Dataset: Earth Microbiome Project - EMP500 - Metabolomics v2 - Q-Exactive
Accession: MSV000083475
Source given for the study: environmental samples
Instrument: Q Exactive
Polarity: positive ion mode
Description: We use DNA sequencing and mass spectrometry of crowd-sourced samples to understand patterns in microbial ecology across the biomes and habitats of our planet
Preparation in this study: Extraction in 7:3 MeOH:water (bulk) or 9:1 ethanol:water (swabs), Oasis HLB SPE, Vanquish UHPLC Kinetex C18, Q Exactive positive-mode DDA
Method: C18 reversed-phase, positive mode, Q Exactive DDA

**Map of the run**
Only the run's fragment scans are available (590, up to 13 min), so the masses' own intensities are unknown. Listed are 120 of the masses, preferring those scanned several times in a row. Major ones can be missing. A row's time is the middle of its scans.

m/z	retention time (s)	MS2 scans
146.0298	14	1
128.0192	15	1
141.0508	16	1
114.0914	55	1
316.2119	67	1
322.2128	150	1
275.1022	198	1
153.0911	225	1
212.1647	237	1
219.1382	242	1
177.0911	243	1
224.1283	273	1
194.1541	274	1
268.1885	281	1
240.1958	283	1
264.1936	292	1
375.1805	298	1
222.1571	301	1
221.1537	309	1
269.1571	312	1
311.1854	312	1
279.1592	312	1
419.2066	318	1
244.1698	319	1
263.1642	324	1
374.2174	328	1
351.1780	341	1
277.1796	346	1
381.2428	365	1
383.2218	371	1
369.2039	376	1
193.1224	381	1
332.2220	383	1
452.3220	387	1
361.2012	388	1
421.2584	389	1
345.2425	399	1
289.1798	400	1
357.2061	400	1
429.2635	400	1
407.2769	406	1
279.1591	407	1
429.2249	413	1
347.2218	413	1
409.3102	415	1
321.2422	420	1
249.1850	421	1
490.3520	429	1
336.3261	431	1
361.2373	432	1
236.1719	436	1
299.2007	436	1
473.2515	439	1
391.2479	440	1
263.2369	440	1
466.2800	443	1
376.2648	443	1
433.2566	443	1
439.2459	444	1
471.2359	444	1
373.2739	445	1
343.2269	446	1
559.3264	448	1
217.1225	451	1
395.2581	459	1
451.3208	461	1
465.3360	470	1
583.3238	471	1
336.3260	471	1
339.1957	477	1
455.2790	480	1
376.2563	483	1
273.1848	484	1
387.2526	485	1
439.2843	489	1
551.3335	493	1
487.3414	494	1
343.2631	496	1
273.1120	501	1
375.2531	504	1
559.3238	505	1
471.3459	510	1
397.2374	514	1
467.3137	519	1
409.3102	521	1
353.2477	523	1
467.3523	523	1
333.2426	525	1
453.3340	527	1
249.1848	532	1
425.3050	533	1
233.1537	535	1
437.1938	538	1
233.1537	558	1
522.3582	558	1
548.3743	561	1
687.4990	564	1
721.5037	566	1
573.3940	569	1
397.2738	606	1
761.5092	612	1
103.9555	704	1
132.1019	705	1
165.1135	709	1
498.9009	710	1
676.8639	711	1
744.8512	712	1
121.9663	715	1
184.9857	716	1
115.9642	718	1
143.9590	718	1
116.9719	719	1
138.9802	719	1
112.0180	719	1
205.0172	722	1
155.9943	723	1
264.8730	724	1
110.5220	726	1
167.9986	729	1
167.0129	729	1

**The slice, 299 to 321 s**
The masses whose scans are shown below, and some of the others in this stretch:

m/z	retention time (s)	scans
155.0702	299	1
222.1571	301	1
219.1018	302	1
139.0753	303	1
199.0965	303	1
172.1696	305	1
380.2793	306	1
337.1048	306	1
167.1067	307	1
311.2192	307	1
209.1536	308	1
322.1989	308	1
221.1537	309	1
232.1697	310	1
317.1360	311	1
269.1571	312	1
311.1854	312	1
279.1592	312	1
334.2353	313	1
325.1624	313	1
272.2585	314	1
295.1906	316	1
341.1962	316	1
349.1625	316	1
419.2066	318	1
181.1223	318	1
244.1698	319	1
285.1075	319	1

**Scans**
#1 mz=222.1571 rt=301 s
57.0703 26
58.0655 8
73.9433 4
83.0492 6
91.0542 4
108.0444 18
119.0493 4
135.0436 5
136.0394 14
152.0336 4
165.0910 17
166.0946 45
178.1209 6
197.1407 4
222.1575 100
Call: Ion formula C14H21O2+; adduct and structure open. What was isolated is the M+1 isotope of that ion.

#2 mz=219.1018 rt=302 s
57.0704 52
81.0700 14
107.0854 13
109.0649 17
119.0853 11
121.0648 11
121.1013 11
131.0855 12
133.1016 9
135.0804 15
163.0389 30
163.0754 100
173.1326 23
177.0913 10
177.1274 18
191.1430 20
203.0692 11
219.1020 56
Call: Ion formula C13H15O3+; adduct and structure open. Confidence 0.93.
Peak assignments:
  57.0704 = C4H9+ (loss of C9H6O3)
  81.0700 = C6H9+ (loss of C7H6O3)
  107.0854 = C8H11+ (loss of C5H4O3)
  109.0649 = C7H9O+ (loss of C6H6O2)
  119.0853 = C9H11+ (loss of C4H4O3)
  121.0648 = C8H9O+ (loss of C5H6O2)
  121.1013 = C9H13+ (loss of C4H2O3)
  131.0855 = C10H11+ (loss of C3H4O3)
  133.1016 = C10H13+ (loss of C3H2O3)
  135.0804 = C9H11O+ (loss of C4H4O2)
  163.0389 = C9H7O3+ (loss of C4H8)
  163.0754 = C10H11O2+ (loss of C3H4O)
  177.0913 = C11H13O2+ (loss of C2H2O)
  219.1020 = precursor

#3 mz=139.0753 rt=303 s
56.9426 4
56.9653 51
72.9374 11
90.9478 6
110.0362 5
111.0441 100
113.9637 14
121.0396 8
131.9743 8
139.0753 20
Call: C8H11O2+; most likely C8H10O2 as [M+H]+. No structure assigned. Confidence 0.98.
Peak assignments:
  111.0441 = C6H7O2+ (loss of C2H4)
  139.0753 = precursor
Possible structures for C8H10O2 [M+H]+ (probability):
  4-Ethoxyphenol, CCOc1ccc(O)cc1 (38%)
  4-Ethylcatechol, CCc1ccc(O)c(O)c1 (8%)
  2-ethoxyphenol, CCOc1ccccc1O (3%)
  not listed (51%)

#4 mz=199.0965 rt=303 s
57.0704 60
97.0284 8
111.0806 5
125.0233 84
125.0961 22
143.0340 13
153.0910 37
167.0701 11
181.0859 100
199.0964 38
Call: C10H15O4+; most likely C10H14O4 as [M+H]+. No structure assigned. Confidence 0.97.
Peak assignments:
  57.0704 = C4H9+ (loss of C6H6O4)
  97.0284 = C5H5O2+ (loss of C5H10O2)
  111.0806 = C7H11O+ (loss of C3H4O3)
  125.0233 = C6H5O3+ (loss of C4H10O)
  125.0961 = C8H13O+ (loss of C2H2O3)
  143.0340 = C6H7O4+ (loss of C4H8)
  153.0910 = C9H13O2+ (loss of CH2O2)
  167.0701 = C9H11O3+ (loss of CH4O)
  181.0859 = C10H13O3+ (loss of H2O)
  199.0964 = precursor

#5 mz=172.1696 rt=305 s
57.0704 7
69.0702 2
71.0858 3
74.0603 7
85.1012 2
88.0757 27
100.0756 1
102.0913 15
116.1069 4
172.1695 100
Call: Likely Decanamide, CCCCCCCCCC(N)=O (C10H21NO, [M+H]+). Confidence 0.74.
Peak assignments:
  57.0704 = C4H9+ (*CCCC)
  69.0702 = C5H9+ (loss of C5H13NO)
  71.0858 = C5H11+ (*CCCCC)
  74.0603 = C3H8NO+ (loss of C7H14)
  85.1012 = C6H13+ (*CCCCCC)
  88.0757 = C4H10NO+ (*CCCC(N)=O)
  100.0756 = C5H10NO+ (*CCCCC(N)=O)
  102.0913 = C5H12NO+ (*CCCCC(N)=O)
  116.1069 = C6H14NO+ (*CCCCCC(N)=O)
  172.1695 = precursor
Possible structures for C10H21NO [M+H]+ (probability):
  Decanamide, CCCCCCCCCC(N)=O (74%)
  not listed (26%)

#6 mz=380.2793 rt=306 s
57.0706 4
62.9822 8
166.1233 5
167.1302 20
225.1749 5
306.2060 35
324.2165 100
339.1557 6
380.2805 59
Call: C22H38NO4+; most likely C22H37NO4 as [M+H]+. No structure assigned. Confidence 0.72.
Peak assignments:
  57.0706 = C4H9+
  166.1233 = C10H16NO+
  306.2060 = C18H28NO3+ (loss of C4H10O)
  324.2165 = C18H30NO4+ (loss of C4H8)
  380.2805 = precursor

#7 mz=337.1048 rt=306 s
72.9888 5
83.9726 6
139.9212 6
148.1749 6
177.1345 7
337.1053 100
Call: Tentative composition C18H18NaO5+. A better scan would help confirm this.

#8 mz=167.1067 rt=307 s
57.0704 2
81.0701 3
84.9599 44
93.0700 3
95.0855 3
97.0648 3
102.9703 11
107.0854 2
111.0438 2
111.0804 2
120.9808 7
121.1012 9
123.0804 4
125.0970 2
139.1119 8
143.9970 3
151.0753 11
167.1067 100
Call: Ion formula C10H15O2+; adduct and structure open.

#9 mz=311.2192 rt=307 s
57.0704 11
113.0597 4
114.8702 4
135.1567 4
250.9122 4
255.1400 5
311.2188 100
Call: Tentative composition C16H32NaO4+. Another ion of the same compound would help confirm this.

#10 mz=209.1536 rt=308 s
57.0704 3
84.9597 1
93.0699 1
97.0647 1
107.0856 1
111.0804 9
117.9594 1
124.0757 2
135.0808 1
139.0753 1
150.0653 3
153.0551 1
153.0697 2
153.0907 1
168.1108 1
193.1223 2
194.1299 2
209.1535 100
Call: C13H21O2+; most likely C13H20O2 as [M+H]+. No structure assigned. Confidence 0.88.
Peak assignments:
  57.0704 = C4H9+ (loss of C9H12O2)
  93.0699 = C7H9+ (loss of C6H12O2)
  97.0647 = C6H9O+ (loss of C7H12O)
  107.0856 = C8H11+ (loss of C5H10O2)
  111.0804 = C7H11O+ (loss of C6H10O)
  135.0808 = C9H11O+ (loss of C4H10O)
  139.0753 = C8H11O2+ (loss of C5H10)
  153.0907 = C9H13O2+ (loss of C4H8)
  193.1223 = C12H17O2+ (loss of CH4)
  194.1299 = C12H18O2+•
  209.1535 = precursor

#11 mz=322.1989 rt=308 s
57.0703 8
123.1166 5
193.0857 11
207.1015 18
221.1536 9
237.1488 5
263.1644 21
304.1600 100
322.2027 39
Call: Tentative composition C16H29NNaO4+. Another ion of the same compound would help confirm this.

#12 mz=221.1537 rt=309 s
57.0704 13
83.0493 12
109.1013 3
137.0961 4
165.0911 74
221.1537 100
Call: Ion formula C14H21O2+; adduct and structure open. Confidence 1.00.
Peak assignments:
  57.0704 = C4H9+ (loss of C10H12O2)
  83.0493 = C5H7O+ (loss of C9H14O)
  109.1013 = C8H13+ (loss of C6H8O2)
  137.0961 = C9H13O+ (loss of C5H8O)
  165.0911 = C10H13O2+ (loss of C4H8)
  221.1537 = precursor

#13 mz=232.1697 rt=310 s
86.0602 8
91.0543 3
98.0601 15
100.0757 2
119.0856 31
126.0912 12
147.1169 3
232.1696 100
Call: Ion formula C15H22NO+; adduct and structure open. Confidence 1.00.
Peak assignments:
  86.0602 = C4H8NO+ (loss of C11H14)
  91.0543 = C7H7+ (loss of C8H15NO)
  98.0601 = C5H8NO+ (loss of C10H14)
  100.0757 = C5H10NO+ (loss of C10H12)
  119.0856 = C9H11+ (loss of C6H11NO)
  126.0912 = C7H12NO+ (loss of C8H10)
  147.1169 = C11H15+ (loss of C4H7NO)
  232.1696 = precursor

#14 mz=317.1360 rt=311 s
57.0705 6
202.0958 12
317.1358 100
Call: Tentative composition C16H22NaO5+. Another ion of the same compound would help confirm this. Confidence 0.85.
Peak assignments:
  57.0705 = C4H9+
  202.0958 = C11H15NaO2+•
  317.1358 = precursor

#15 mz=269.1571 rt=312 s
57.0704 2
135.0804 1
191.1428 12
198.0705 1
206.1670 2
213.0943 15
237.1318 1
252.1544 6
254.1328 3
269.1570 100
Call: Ion formula C15H25O2S+; adduct and structure open. Confidence 1.00.
Peak assignments:
  57.0704 = C4H9+
  135.0804 = C9H11O+ (loss of C6H14OS)
  191.1428 = C13H19O+ (loss of C2H6OS)
  206.1670 = C14H22O+•
  213.0943 = C11H17O2S+ (loss of C4H8)
  252.1544 = C15H24OS+•
  254.1328 = C14H22O2S+•
  269.1570 = precursor

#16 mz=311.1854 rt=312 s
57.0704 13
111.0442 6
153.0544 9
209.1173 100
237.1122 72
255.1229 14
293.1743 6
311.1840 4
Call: C17H27O5+; most likely C17H26O5 as [M+H]+. No structure assigned. Confidence 0.83.
Peak assignments:
  57.0704 = C4H9+
  111.0442 = C6H7O2+
  153.0544 = C8H9O3+ (loss of C9H18O2)
  209.1173 = C12H17O3+ (loss of C5H10O2)
  237.1122 = C13H17O4+ (loss of C4H10O)
  255.1229 = C13H19O5+ (loss of C4H8)
  293.1743 = C17H25O4+ (loss of H2O)
  311.1840 = precursor

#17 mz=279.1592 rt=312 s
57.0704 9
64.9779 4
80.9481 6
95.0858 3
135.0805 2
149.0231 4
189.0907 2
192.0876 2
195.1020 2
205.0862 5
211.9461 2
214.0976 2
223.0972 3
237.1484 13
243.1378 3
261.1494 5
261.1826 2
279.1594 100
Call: C16H23O4+; most likely C16H22O4 as [M+H]+. No structure assigned. Confidence 0.95.
Peak assignments:
  57.0704 = C4H9+
  95.0858 = C7H11+ (loss of C9H12O4)
  135.0805 = C9H11O+ (loss of C7H12O3)
  149.0231 = C8H5O3+ (loss of C8H18O)
  189.0907 = C12H13O2+ (loss of C4H10O2)
  195.1020 = C11H15O3+ (loss of C5H8O)
  205.0862 = C12H13O3+ (loss of C4H10O)
  223.0972 = C12H15O4+ (loss of C4H8)
  237.1484 = C14H21O3+ (loss of C2H2O)
  243.1378 = C16H19O2+ (loss of 2 H2O)
  261.1494 = C16H21O3+ (loss of H2O)
  279.1594 = precursor
Possible structures for C16H22O4 [M+H]+ (probability):
  2,5-ditert-butylterephthalic acid, CC(C)(C)c1cc(C(=O)O)c(C(C)(C)C)cc1C(=O)O (6%)
  CC(C)(C)C(=O)c1cc(O)c(C(=O)C(C)(C)C)cc1O (4%)
  not listed (90%)

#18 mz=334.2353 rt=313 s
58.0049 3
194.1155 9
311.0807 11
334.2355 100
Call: Ion formula C18H33NNaO3+; adduct and structure open. Confidence 0.96. Class: Carboxylic acids and derivatives. Another ion of the same compound would help confirm this.
Peak assignments:
  194.1155 = C9H17NNaO2+ (loss of C9H16O)
  334.2355 = precursor

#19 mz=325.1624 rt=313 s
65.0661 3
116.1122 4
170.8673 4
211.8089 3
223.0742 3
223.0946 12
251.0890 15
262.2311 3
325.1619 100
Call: Tentative composition C15H26NaO6+. Confidence 0.70.
Peak assignments:
  223.0946 = C10H16NaO4+ (loss of C5H10O2)
  251.0890 = C11H16NaO5+ (loss of C4H10O)
  325.1619 = precursor

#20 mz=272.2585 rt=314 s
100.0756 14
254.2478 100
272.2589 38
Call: C16H34NO2+; most likely C16H33NO2 as [M+H]+. No structure assigned. Confidence 0.88.
Peak assignments:
  100.0756 = C5H10NO+ (loss of C11H24O)
  254.2478 = C16H32NO+ (loss of H2O)
  272.2589 = precursor

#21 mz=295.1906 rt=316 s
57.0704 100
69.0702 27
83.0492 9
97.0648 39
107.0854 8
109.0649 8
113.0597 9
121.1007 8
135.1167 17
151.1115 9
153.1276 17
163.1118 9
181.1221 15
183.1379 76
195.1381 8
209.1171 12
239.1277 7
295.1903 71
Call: Ion formula C17H27O4+; adduct and structure open. Confidence 1.00.
Peak assignments:
  57.0704 = C4H9+
  69.0702 = C5H9+
  83.0492 = C5H7O+
  97.0648 = C6H9O+ (loss of C11H18O3)
  107.0854 = C8H11+ (loss of C9H16O4)
  109.0649 = C7H9O+ (loss of C10H18O3)
  113.0597 = C6H9O2+ (loss of C11H18O2)
  121.1007 = C9H13+ (loss of C8H14O4)
  135.1167 = C10H15+ (loss of C7H12O4)
  151.1115 = C10H15O+ (loss of C7H12O3)
  153.1276 = C10H17O+ (loss of C7H10O3)
  163.1118 = C11H15O+ (loss of C6H12O3)
  181.1221 = C11H17O2+ (loss of C6H10O2)
  183.1379 = C11H19O2+ (loss of C6H8O2)
  195.1381 = C12H19O2+ (loss of C5H8O2)
  209.1171 = C12H17O3+ (loss of C5H10O)
  239.1277 = C13H19O4+ (loss of C4H8)
  295.1903 = precursor

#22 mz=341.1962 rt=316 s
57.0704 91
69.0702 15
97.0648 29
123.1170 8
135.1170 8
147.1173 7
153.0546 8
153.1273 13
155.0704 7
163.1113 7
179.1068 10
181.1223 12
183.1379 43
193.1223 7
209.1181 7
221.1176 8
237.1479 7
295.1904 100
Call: Ion formula C18H29O6+; adduct and structure open. Confidence 0.96.
Peak assignments:
  57.0704 = C4H9+
  69.0702 = C5H9+
  97.0648 = C6H9O+
  123.1170 = C9H15+
  135.1170 = C10H15+
  147.1173 = C11H15+ (loss of C7H14O6)
  153.0546 = C8H9O3+ (loss of C10H20O3)
  153.1273 = C10H17O+ (loss of C8H12O5)
  155.0704 = C8H11O3+ (loss of C10H18O3)
  163.1113 = C11H15O+ (loss of C7H14O5)
  179.1068 = C11H15O2+ (loss of C7H14O4)
  181.1223 = C11H17O2+ (loss of C7H12O4)
  183.1379 = C11H19O2+ (loss of C7H10O4)
  193.1223 = C12H17O2+ (loss of C6H12O4)
  209.1181 = C12H17O3+ (loss of C6H12O3)
  221.1176 = C13H17O3+ (loss of C5H12O3)
  237.1479 = C14H21O3+ (loss of C4H8O3)
  295.1904 = C17H27O4+ (loss of CH2O2)

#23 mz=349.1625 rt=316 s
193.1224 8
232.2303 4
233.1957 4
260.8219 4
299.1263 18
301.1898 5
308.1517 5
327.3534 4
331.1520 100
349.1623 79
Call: Ion formula C17H26NaO6+; adduct and structure open. Confidence 0.93.
Peak assignments:
  193.1224 = C12H17O2+ (loss of C5H9NaO4)
  331.1520 = C17H24NaO5+ (loss of H2O)
  349.1623 = precursor

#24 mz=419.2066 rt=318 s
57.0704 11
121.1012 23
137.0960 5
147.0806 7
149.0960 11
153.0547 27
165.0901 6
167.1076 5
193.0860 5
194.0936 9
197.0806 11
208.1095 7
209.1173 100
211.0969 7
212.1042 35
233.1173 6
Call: Ion formula C23H31O7+; adduct and structure open. Confidence 0.94.
Peak assignments:
  57.0704 = C4H9+
  121.1012 = C9H13+
  137.0960 = C9H13O+
  147.0806 = C10H11O+
  149.0960 = C10H13O+
  153.0547 = C8H9O3+
  165.0901 = C10H13O2+
  167.1076 = C10H15O2+
  193.0860 = C11H13O3+
  197.0806 = C10H13O4+
  209.1173 = C12H17O3+
  211.0969 = C11H15O4+
  212.1042 = C11H16O4+•
  233.1173 = C14H17O3+ (loss of C9H14O4)

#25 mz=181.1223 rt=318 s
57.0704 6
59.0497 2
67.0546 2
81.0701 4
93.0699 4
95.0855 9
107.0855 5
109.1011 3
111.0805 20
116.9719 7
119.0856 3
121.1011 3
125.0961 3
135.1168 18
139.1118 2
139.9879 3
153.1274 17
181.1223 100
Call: C11H17O2+; most likely C11H16O2 as [M+H]+. No structure assigned. Confidence 0.88.
Peak assignments:
  57.0704 = C4H9+ (loss of C7H8O2)
  59.0497 = C3H7O+ (loss of C8H10O)
  67.0546 = C5H7+ (loss of C6H10O2)
  81.0701 = C6H9+ (loss of C5H8O2)
  93.0699 = C7H9+ (loss of C4H8O2)
  95.0855 = C7H11+ (loss of C4H6O2)
  107.0855 = C8H11+ (loss of C3H6O2)
  109.1011 = C8H13+ (loss of C3H4O2)
  111.0805 = C7H11O+ (loss of C4H6O)
  119.0856 = C9H11+ (loss of C2H6O2)
  121.1011 = C9H13+ (loss of C2H4O2)
  125.0961 = C8H13O+ (loss of C3H4O)
  135.1168 = C10H15+ (loss of CH2O2)
  139.1118 = C9H15O+ (loss of C2H2O)
  153.1274 = C10H17O+ (loss of CO)
  181.1223 = precursor

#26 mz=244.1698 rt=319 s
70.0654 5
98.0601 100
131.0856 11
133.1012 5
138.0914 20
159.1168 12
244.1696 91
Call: Tentative composition C16H22NO+. Confidence 0.88.
Peak assignments:
  70.0654 = C4H8N+ (loss of C12H14O)
  98.0601 = C5H8NO+ (loss of C11H14)
  131.0856 = C10H11+ (loss of C6H11NO)
  133.1012 = C10H13+ (loss of C6H9NO)
  138.0914 = C8H12NO+ (loss of C8H10)
  159.1168 = C12H15+ (loss of C4H7NO)
  244.1696 = precursor

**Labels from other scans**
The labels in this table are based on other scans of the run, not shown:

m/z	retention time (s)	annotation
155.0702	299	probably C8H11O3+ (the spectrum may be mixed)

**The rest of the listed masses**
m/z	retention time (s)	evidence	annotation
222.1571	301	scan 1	perhaps an isotope peak of C14H21O2+
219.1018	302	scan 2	C13H15O3+
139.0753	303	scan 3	probably C8H10O2 [M+H]+
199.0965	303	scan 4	probably C10H14O4 [M+H]+
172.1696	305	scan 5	likely Decanamide, C10H21NO [M+H]+
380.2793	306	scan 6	probably C22H37NO4 [M+H]+
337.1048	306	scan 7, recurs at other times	tentatively C18H18NaO5+ (perhaps background, or a peak's tail)
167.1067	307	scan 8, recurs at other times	probably C10H15O2+ (perhaps background, or a peak's tail)
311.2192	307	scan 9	tentatively C16H32NaO4+
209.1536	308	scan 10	probably C13H20O2 [M+H]+
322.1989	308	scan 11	tentatively C16H29NNaO4+
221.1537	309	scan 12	C14H21O2+
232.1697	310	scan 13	C15H22NO+
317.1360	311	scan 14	tentatively C16H22NaO5+
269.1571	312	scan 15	C15H25O2S+
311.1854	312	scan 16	probably C17H26O5 [M+H]+
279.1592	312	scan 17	probably C16H22O4 [M+H]+
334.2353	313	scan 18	probably C18H33NNaO3+
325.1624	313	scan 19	tentatively C15H26NaO6+
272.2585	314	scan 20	probably C16H33NO2 [M+H]+
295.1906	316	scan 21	C17H27O4+
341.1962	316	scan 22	C18H29O6+
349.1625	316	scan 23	C17H26NaO6+
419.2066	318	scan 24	C23H31O7+
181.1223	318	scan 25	probably C11H16O2 [M+H]+
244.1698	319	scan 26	tentatively C16H22NO+
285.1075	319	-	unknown